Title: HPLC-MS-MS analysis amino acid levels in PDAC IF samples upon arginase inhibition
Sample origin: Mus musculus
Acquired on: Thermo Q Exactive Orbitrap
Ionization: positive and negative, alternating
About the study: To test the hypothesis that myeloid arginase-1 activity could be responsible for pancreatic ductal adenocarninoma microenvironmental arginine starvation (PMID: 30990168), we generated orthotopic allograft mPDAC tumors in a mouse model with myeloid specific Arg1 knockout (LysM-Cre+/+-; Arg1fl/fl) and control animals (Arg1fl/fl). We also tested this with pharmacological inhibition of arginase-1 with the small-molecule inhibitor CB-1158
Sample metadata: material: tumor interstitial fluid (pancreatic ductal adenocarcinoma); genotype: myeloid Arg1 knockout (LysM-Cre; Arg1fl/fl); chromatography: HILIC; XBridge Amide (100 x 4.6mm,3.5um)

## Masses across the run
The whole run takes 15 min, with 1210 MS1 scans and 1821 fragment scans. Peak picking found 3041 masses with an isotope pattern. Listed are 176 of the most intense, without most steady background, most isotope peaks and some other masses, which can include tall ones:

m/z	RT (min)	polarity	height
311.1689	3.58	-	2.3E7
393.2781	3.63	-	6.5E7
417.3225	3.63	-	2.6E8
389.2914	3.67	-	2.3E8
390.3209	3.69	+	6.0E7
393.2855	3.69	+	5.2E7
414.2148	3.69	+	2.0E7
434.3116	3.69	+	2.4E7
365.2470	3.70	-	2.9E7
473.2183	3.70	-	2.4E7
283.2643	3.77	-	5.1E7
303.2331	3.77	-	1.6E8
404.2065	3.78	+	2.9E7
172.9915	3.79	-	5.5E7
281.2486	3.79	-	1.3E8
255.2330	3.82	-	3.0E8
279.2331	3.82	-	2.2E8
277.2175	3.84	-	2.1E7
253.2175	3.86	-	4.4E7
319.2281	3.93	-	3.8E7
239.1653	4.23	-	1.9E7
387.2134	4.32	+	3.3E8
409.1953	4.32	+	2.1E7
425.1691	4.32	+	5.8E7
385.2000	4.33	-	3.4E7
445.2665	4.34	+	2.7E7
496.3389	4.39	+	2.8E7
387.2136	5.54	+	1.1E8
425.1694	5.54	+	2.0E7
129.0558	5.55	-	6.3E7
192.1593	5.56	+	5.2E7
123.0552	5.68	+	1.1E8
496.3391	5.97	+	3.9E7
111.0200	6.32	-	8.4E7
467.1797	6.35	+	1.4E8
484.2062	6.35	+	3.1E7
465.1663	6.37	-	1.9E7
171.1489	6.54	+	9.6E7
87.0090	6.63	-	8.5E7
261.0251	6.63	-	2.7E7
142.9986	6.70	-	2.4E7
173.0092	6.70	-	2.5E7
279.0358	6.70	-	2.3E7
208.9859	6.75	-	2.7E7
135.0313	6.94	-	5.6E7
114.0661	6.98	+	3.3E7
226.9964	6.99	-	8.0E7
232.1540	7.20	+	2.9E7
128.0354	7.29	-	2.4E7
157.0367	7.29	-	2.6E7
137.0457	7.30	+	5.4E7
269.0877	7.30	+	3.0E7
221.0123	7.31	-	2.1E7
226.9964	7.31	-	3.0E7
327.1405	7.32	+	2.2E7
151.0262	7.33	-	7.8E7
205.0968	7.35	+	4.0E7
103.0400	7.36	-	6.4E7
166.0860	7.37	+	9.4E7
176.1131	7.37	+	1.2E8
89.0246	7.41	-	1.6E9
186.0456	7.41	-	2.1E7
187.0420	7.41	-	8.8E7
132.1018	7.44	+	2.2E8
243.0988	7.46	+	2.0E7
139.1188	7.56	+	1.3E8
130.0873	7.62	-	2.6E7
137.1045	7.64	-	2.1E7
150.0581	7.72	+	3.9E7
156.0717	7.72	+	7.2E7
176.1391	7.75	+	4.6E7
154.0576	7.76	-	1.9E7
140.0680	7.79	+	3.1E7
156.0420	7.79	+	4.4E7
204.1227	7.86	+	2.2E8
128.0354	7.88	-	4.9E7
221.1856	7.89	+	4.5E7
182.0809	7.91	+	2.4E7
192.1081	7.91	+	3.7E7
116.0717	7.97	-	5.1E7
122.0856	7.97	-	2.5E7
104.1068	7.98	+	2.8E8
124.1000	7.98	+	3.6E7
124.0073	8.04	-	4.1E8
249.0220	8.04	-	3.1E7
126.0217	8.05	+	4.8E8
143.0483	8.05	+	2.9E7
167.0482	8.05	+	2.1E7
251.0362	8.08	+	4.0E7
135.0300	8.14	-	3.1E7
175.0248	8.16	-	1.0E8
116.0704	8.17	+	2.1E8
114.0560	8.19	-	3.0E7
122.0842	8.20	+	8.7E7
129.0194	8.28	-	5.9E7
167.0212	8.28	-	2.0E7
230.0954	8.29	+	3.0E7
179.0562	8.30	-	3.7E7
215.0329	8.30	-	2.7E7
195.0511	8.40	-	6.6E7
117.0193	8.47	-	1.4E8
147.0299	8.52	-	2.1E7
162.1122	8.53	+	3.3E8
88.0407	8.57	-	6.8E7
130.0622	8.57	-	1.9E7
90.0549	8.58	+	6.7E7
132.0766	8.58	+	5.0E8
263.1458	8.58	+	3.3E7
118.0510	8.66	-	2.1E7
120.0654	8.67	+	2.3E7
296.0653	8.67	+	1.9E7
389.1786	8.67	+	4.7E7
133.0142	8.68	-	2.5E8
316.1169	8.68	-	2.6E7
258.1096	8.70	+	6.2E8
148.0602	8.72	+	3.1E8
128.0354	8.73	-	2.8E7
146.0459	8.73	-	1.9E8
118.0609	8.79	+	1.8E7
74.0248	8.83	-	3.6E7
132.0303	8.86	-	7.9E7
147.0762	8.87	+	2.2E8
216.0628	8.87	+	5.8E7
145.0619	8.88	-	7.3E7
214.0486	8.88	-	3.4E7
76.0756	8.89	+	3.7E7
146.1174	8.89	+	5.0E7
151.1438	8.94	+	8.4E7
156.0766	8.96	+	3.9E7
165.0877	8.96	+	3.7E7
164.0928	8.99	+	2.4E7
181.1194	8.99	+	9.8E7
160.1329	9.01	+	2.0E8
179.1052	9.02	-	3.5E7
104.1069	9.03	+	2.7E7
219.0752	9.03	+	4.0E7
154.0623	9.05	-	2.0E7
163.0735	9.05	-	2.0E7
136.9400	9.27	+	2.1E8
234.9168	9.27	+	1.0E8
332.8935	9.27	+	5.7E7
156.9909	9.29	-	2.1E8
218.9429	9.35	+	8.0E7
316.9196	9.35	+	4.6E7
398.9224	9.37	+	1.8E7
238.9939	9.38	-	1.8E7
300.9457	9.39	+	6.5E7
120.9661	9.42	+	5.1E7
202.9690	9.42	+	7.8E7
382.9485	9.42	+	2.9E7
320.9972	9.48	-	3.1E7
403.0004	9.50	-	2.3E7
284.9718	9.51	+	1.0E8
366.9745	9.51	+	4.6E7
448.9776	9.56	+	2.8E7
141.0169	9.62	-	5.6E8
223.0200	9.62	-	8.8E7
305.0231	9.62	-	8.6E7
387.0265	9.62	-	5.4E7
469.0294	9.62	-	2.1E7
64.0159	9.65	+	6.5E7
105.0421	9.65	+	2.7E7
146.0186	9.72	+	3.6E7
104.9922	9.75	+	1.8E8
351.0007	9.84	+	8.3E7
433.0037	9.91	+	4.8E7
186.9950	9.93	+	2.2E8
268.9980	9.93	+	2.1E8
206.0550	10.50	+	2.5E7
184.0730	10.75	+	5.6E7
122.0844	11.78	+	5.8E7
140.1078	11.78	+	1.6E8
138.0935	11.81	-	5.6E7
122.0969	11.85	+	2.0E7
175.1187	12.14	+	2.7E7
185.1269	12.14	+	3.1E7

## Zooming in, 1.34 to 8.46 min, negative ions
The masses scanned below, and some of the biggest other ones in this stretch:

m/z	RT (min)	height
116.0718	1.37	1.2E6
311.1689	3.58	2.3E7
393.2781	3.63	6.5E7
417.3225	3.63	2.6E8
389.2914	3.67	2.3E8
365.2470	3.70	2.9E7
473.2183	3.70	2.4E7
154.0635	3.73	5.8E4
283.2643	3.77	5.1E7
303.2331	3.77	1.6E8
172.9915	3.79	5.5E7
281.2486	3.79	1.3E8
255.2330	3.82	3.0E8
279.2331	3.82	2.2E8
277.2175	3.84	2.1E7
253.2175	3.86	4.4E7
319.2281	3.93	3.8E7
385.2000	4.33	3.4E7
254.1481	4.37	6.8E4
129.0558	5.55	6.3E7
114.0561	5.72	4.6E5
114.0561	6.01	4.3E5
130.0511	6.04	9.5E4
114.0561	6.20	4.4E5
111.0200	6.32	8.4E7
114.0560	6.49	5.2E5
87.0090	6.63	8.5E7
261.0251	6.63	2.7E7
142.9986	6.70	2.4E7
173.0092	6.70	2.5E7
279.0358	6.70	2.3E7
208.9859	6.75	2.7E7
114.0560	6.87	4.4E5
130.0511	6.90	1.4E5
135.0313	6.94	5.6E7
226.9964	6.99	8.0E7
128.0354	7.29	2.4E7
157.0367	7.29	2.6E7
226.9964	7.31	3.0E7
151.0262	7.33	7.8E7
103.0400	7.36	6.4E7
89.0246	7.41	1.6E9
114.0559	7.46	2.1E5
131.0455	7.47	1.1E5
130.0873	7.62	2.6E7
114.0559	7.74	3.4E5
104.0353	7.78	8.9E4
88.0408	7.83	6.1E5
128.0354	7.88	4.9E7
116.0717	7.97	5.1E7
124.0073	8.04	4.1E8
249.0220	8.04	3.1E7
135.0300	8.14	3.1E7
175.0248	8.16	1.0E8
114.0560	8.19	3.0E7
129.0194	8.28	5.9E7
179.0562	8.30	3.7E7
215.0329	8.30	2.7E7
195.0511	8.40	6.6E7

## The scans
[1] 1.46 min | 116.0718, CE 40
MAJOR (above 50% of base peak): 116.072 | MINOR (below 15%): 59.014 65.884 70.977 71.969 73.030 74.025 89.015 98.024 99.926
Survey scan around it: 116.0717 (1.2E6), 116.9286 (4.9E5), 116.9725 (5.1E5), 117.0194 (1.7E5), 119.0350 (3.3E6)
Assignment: Composition C5H10NO2-; not identified further.

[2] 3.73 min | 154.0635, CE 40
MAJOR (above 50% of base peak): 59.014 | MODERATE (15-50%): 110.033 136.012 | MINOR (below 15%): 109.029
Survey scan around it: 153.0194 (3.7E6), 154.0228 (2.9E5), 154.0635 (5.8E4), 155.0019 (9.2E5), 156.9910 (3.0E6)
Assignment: Small ions: 109.029 C6H5O2-, 59.014 C2H3O2-. No formula scored well. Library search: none. The spectrum may be mixed.

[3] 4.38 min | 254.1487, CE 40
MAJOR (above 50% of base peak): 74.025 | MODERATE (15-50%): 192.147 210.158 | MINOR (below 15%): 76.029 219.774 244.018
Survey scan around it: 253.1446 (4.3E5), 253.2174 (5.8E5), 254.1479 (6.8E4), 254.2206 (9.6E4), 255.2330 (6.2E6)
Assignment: Precursor loses CO2 to 210.158. Small ions: 74.025 C2H4NO2-. Often a marker: 74.025 (glycinate); isomers are possible. No formula scored well. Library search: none. The spectrum may be mixed.

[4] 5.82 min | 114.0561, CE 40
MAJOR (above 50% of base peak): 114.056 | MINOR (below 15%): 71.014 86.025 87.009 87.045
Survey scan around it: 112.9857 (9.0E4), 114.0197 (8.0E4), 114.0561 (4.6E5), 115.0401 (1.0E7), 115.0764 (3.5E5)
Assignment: Best ion formula, uncertain: C5H8NO2-. This scan alone may not settle the call.

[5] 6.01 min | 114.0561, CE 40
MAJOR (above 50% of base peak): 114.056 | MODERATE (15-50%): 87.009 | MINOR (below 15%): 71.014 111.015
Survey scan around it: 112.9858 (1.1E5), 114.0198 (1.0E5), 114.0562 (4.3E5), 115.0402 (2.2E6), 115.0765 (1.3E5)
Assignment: Composition C5H8NO2-; not identified further. This scan alone may not settle the call.

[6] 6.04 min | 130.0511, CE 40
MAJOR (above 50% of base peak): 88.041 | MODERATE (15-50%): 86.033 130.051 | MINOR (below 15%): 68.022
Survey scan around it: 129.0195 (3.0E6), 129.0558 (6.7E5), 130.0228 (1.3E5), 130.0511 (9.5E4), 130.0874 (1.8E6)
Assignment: Best ion formula, uncertain: C5H8NO3-. (p = 0.76) The spectrum may be mixed.
Peak formulas, by exact mass:
88.041 = C3H6NO2- loss of C2H2O
130.051 = precursor

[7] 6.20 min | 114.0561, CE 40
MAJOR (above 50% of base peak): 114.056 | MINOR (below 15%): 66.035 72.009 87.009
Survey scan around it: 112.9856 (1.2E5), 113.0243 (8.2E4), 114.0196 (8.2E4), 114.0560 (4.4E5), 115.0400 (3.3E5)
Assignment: Best ion formula, uncertain: C5H8NO2-.

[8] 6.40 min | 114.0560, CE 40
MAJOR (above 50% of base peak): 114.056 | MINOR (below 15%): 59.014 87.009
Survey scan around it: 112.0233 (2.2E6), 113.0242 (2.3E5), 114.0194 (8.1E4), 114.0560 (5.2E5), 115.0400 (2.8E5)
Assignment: Best ion formula, uncertain: C5H8NO2-.

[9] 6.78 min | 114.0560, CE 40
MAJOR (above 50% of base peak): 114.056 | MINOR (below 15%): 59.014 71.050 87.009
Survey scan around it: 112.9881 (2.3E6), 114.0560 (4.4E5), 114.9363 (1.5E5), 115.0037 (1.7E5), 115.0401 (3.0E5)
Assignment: Ion C5H8NO2-, likely [M-H]- of C5H9NO2; structure open.

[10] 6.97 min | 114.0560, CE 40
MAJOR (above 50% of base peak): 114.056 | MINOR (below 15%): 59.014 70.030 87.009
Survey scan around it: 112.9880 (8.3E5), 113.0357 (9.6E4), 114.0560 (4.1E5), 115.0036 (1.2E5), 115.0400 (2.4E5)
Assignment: Ion C5H8NO2-, likely [M-H]- of C5H9NO2; structure open. (p = 0.71).
Peak formulas, by exact mass:
59.014 = C2H3O2- loss of C3H5N
70.030 = C3H4NO- loss of C2H4O
114.056 = precursor

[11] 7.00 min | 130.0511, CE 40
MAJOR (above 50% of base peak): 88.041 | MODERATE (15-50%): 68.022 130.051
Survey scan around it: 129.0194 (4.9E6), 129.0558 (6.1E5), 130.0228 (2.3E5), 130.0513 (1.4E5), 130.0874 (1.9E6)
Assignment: Composition C5H8NO3-; not identified further. This scan alone may not settle the call. (p = 0.98) The spectrum may be mixed.
Peak formulas, by exact mass:
88.041 = C3H6NO2- loss of C2H2O
130.051 = precursor

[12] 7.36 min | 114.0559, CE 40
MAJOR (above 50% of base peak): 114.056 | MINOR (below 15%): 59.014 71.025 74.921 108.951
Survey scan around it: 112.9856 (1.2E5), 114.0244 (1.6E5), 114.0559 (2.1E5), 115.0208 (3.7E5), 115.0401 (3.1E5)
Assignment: Ion C5H8NO2-, likely [M-H]- of C5H9NO2; structure open.

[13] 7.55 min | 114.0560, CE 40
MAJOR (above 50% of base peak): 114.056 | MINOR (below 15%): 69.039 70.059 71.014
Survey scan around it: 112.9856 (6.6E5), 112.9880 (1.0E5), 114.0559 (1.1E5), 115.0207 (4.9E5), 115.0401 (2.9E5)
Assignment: Ion C5H8NO2-, likely [M-H]- of C5H9NO2; structure open.

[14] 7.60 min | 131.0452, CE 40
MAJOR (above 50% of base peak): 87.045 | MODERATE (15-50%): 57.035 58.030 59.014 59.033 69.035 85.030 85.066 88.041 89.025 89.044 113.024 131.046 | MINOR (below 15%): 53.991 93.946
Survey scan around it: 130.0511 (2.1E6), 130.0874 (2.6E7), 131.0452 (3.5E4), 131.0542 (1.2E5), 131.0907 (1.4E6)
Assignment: Small ions: 89.025 C3H5O3-, 88.041 C3H6NO2-, 87.045 C4H7O2-, 85.030 C4H5O2-, 59.014 C2H3O2-, 58.030 C2H4NO-, 57.035 C3H5O-. Often a marker: 89.025 (lactate); isomers are possible. No formula scored well. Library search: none. The spectrum may be mixed.

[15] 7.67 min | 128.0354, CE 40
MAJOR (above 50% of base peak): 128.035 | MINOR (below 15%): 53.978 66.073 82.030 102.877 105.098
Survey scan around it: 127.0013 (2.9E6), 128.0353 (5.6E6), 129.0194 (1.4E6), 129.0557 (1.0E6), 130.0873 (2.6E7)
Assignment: Composition C5H6NO3-; not identified further.

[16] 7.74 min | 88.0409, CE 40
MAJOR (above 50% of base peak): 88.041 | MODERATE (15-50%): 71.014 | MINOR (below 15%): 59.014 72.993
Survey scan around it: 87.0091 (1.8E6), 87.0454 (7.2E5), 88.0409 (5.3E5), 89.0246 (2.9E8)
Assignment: Precursor loses NH3 to 71.014. Small ions: 71.014 C3H3O2-, 59.014 C2H3O2-. No formula scored well. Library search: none.

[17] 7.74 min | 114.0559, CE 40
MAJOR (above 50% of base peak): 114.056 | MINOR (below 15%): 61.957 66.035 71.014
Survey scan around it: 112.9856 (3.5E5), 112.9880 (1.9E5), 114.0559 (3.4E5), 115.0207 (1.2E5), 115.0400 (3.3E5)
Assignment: Ion C5H8NO2-, likely [M-H]- of C5H9NO2; structure open. (p = 0.88).
Peak formulas, by exact mass:
66.035 = C4H4N- loss of CH4O2
71.014 = C3H3O2- loss of C2H5N
114.056 = precursor

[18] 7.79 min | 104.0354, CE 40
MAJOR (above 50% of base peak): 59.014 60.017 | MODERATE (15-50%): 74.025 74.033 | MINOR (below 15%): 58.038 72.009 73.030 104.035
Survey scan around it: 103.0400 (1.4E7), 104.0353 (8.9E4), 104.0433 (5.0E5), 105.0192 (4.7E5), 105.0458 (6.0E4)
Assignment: Precursor loses CH3NO to 59.014. Small ions: 74.025 C2H4NO2-, 73.030 C3H5O2-, 72.009 C2H2NO2-, 59.014 C2H3O2-. Often a marker: 74.025 (glycinate); isomers are possible. No formula scored well. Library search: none. The spectrum may be mixed.

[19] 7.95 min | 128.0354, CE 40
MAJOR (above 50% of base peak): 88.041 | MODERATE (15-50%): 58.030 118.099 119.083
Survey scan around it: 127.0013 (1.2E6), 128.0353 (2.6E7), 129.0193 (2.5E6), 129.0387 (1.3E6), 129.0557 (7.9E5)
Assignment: Composition C5H6NO3-; not identified further. (p = 0.92).
Peak formulas, by exact mass:
58.030 = C2H4NO- loss of C3H2O2

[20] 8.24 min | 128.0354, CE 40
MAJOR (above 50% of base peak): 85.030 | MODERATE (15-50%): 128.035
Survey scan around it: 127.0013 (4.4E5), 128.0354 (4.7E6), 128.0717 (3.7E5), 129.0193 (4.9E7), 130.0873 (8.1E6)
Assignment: Composition C5H6NO3-; not identified further. (p = 0.99).
Peak formulas, by exact mass:
85.030 = C4H5O2- loss of HNCO
128.035 = precursor

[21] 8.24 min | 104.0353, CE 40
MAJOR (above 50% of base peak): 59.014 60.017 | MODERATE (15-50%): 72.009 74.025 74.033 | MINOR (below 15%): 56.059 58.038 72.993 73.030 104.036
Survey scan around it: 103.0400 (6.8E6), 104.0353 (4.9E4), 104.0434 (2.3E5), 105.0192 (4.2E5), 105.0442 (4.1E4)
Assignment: [M-H]- of C3H7NO3; best candidate, uncertain: SERINE, NC(CO)C(=O)O. (p = 0.56) The spectrum may be mixed.
Chance of each structure for C3H7NO3 [M-H]-:
0.56 SERINE, NC(CO)C(=O)O
0.44 not listed
Peak formulas, by exact mass:
59.014 = C2H3O2- loss of CH3NO
72.009 = C2H2NO2- loss of CH4O
72.993 = C2HO3- loss of CH5N
74.025 = C2H4NO2- loss of CH2O
104.036 = precursor

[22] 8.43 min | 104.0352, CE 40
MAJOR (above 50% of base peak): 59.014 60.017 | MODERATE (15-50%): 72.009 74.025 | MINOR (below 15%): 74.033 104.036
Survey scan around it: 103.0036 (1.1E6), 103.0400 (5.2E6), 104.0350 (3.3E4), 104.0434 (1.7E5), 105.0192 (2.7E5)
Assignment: Composition C3H6NO3-; not identified further. (p = 1.00) The spectrum may be mixed.
Peak formulas, by exact mass:
59.014 = C2H3O2- loss of CH3NO
72.009 = C2H2NO2- loss of CH4O
74.025 = C2H4NO2- loss of CH2O
104.036 = precursor

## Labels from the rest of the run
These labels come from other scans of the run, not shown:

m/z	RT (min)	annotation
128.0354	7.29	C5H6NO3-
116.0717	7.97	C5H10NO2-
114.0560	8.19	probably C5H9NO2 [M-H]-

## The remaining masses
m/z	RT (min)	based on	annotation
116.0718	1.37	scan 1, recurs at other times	probably C5H10NO2- (perhaps background, or a peak's tail)
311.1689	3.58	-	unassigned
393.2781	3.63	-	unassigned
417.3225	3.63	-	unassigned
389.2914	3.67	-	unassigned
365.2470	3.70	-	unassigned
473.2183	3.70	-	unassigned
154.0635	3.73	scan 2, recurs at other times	unassigned (perhaps background, or a peak's tail)
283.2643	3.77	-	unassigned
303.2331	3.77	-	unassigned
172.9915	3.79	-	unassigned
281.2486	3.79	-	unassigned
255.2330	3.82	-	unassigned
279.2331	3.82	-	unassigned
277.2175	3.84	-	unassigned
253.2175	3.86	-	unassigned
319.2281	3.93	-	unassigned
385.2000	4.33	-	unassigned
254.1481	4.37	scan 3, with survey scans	probably an isotope peak of 253.1447
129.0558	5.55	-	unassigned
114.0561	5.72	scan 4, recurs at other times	tentatively C5H8NO2- (perhaps background, or a peak's tail)
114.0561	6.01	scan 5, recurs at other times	probably C5H8NO2- (perhaps background, or a peak's tail)
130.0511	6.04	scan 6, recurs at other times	tentatively C5H8NO3- (the spectrum may be mixed) (perhaps background, or a peak's tail)
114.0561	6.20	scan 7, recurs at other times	tentatively C5H8NO2- (perhaps background, or a peak's tail)
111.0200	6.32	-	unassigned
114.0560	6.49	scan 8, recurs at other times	tentatively C5H8NO2- (perhaps background, or a peak's tail)
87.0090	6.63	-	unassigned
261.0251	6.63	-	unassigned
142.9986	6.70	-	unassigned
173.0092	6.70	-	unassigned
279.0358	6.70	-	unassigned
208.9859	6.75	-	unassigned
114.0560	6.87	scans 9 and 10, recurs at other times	probably C5H9NO2 [M-H]- (perhaps background, or a peak's tail)
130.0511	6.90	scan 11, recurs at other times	probably C5H8NO3- (the spectrum may be mixed) (perhaps background, or a peak's tail)
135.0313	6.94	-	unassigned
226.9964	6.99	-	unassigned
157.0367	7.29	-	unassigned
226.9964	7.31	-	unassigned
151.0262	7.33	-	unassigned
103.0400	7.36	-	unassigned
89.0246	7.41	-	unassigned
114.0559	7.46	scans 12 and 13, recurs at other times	probably C5H9NO2 [M-H]- (perhaps background, or a peak's tail)
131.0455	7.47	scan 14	unassigned
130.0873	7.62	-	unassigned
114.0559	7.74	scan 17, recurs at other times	probably C5H9NO2 [M-H]- (perhaps background, or a peak's tail)
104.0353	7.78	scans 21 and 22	tentatively SERINE, C3H7NO3 [M-H]- (the spectrum may be mixed)
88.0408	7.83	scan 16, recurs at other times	unassigned (perhaps background, or a peak's tail)
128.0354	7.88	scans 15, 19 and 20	probably C5H6NO3-
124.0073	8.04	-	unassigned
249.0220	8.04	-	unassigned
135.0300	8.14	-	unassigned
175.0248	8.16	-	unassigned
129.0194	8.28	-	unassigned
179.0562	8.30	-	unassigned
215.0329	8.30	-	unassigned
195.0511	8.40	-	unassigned